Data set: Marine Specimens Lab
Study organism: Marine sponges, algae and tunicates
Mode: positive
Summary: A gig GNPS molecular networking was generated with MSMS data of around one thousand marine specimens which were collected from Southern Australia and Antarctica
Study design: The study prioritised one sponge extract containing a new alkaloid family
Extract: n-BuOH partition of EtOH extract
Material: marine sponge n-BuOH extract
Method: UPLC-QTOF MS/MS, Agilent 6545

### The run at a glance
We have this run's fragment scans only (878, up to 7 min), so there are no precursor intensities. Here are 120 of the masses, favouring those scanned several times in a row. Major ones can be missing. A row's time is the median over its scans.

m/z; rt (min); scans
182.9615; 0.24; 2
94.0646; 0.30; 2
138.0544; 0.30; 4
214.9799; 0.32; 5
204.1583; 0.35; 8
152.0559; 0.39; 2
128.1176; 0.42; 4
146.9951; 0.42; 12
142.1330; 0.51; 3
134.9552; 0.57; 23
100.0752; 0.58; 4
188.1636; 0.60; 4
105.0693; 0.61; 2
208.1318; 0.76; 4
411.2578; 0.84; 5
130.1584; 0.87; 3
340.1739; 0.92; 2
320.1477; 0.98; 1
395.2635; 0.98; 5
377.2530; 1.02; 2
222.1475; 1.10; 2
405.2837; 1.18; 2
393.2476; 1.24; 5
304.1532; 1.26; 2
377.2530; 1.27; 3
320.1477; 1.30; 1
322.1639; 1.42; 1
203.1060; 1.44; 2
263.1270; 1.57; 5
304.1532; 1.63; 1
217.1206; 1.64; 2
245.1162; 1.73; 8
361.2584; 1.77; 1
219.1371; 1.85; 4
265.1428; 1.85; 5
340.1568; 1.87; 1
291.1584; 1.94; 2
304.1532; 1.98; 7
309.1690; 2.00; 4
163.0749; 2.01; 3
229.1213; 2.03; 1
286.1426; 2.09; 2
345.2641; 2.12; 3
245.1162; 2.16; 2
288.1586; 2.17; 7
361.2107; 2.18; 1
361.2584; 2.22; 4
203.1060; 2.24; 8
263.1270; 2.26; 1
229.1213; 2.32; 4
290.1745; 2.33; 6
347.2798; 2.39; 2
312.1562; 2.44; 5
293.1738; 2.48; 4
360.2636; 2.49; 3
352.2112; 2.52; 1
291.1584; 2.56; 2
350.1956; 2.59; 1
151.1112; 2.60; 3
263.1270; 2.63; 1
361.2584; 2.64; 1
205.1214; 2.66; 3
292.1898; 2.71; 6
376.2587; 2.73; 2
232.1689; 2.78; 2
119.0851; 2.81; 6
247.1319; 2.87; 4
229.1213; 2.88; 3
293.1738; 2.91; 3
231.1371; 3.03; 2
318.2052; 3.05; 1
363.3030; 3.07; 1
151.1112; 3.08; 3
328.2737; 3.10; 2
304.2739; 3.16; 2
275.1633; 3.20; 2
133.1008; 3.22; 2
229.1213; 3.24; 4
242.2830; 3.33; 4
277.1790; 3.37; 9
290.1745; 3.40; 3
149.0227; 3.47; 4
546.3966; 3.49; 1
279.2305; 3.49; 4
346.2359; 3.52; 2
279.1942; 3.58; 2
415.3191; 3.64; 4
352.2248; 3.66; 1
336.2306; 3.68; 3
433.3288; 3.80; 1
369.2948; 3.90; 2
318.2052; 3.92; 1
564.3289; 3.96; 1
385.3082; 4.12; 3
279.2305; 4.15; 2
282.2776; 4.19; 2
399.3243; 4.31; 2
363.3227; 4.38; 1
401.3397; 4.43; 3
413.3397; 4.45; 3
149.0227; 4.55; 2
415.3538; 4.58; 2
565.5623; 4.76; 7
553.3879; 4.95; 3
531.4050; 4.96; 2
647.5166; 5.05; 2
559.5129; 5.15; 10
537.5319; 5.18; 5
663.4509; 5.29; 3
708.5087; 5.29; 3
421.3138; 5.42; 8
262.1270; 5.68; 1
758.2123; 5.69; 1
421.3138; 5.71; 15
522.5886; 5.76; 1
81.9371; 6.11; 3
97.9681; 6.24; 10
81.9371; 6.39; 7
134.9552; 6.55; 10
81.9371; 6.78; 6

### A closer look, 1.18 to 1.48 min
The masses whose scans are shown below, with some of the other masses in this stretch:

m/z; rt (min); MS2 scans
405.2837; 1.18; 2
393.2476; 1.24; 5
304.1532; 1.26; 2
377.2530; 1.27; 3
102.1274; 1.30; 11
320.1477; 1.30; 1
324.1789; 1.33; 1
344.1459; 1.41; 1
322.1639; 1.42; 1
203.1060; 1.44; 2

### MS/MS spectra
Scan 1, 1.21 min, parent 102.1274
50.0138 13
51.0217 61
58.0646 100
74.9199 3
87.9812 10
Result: Likely Triethylamine, CCN(CC)CC (C6H15N, [M+H]+). Likely class: Organonitrogen compounds.
Candidates for C6H15N [M+H]+, with the chance of each:
- Triethylamine, CCN(CC)CC: 76%
- other: 24%

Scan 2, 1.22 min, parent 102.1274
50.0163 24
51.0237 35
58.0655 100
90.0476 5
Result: Likely Triethylamine, CCN(CC)CC (C6H15N, [M+H]+).
Candidates for C6H15N [M+H]+, with the chance of each:
- Triethylamine, CCN(CC)CC: 76%
- other: 24%

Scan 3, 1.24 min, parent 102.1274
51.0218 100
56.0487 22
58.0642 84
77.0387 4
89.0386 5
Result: Likely formula C6H15N ([M+H]+, ion C6H16N+).

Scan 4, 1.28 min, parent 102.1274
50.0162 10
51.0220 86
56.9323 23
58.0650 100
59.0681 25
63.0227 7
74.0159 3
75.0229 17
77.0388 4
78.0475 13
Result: Ion formula C6H16N+; adduct and structure open. A better scan would help confirm this.

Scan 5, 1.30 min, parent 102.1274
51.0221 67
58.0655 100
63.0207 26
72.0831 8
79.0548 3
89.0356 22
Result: Likely formula C6H15N ([M+H]+, ion C6H16N+).

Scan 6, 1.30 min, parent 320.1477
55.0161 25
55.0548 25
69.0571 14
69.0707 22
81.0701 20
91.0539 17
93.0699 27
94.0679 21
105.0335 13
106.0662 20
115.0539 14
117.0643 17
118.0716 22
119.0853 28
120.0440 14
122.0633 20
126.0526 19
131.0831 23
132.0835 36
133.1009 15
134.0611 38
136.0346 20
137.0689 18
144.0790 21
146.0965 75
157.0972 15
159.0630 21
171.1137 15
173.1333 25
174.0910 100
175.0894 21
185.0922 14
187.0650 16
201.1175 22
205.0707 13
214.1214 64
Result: Mass differences fit C6H10O4 to 174.0910. Assigned ions: 214.1214 C14H16NO+, 174.0910 C11H12NO+, 146.0965 C10H12N+, 134.0611 C8H8NO+, 119.0853 C9H11+, 93.0699 C7H9+. Best ion formula, uncertain: C17H22NO5+.

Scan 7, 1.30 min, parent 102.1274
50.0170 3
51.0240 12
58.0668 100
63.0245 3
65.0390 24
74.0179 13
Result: Ion formula C6H16N+; adduct and structure open. A better scan would help confirm this. Much of the strong signal is not assigned to this ion.

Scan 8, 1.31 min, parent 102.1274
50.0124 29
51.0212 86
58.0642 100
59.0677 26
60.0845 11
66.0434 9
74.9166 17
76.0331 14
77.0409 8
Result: Ion formula C6H16N+; adduct and structure open. A better scan would help confirm this. Much of the strong signal is not assigned to this ion.

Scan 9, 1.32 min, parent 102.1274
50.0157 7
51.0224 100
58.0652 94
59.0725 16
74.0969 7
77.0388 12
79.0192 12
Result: Assigned ions: 74.0969 C4H12N+, 58.0652 C3H8N+. Likely formula C6H15N ([M+H]+, ion C6H16N+).

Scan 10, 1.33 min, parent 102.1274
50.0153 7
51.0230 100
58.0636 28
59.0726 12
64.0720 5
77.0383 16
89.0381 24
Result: Likely formula C6H15N ([M+H]+, ion C6H16N+).

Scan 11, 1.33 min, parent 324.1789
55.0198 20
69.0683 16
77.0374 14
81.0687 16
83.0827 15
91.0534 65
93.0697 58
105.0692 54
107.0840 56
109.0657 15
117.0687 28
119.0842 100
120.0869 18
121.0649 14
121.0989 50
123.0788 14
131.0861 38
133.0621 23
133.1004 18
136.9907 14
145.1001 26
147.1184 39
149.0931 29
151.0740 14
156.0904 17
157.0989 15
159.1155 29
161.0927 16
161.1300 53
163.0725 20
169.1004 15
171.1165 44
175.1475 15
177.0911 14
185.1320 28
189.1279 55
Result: Assigned product ions: 119.0842 C9H11+, 93.0697 C7H9+, 91.0534 C7H7+. Ion formula C17H26NO5+; adduct and structure open.

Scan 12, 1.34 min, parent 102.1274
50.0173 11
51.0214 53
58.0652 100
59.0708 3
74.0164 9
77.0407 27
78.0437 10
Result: Likely formula C6H15N ([M+H]+, ion C6H16N+). Likely class: Organonitrogen compounds.
Candidates, with the chance of each:
- Triethylamine, CCN(CC)CC as [M+H]+: 41%
- trimethyl(propyl)azanium, CCC[N+](C)(C)C as [M]+: 6%
- N,N-dimethylbutylamine, CCCCN(C)C as [M+H]+: 5%
- hexylamine, CCCCCCN as [M+H]+: 3%
- other: 45%

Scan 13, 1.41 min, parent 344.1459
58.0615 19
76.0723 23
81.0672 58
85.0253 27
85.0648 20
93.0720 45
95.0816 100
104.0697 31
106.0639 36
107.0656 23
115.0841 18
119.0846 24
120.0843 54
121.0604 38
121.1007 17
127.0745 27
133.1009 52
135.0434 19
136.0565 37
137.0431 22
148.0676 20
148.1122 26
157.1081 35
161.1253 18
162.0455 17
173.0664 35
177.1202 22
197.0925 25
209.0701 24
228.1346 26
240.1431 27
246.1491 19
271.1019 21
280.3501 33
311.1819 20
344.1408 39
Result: Likely formula C17H23NO5 ([M+Na]+, ion C17H23NNaO5+). This ion alone may not settle the call.

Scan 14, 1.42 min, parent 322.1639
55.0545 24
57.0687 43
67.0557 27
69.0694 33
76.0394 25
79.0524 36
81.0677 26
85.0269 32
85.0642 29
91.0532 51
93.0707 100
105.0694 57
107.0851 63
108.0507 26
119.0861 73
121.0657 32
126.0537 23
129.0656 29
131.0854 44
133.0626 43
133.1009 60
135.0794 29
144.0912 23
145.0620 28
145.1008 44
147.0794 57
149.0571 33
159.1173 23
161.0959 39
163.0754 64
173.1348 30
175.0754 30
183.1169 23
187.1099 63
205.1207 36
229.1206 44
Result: Appears at about the same time as scan 13, and the two masses fit one molecule, C17H23NO5, as [M+Na]+ there and [M+H]+ here. That would make the ion C17H24NO5+.

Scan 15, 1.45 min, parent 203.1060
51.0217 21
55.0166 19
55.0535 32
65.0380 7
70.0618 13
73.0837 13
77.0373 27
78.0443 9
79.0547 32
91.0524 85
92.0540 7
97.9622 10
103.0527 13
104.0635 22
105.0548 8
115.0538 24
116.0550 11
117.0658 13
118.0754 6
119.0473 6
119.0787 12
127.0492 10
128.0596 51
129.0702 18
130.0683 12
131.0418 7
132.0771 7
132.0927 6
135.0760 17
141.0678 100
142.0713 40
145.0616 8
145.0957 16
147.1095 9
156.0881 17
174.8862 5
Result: Fragments: 79.0547 C6H7+, 77.0373 C6H5+, 55.0535 C4H7+. Best ion formula, uncertain: C13H15O2+. Much of the strong signal is not assigned to this ion.

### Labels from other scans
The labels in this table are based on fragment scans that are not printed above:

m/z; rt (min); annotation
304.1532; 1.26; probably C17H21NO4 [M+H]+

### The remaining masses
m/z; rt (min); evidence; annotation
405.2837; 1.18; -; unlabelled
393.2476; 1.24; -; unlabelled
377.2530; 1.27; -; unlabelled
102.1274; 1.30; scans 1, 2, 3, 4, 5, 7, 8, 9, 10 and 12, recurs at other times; likely Triethylamine, C6H15N [M+H]+, usually a lab contaminant (perhaps background, or a peak's tail)
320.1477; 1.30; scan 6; tentatively C17H22NO5+
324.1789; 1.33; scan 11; C17H26NO5+
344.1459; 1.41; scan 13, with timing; probably [M+Na]+ of the molecule that gives 322.1639 (C17H23NO5)
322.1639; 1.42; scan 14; probably C17H23NO5 [M+H]+
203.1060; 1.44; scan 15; tentatively C13H15O2+ (the spectrum may be mixed)

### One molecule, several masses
- At 1.42 min, 2 masses probably come from one molecule, C17H23NO5: 322.1639 [M+H]+ and 344.1459 [M+Na]+.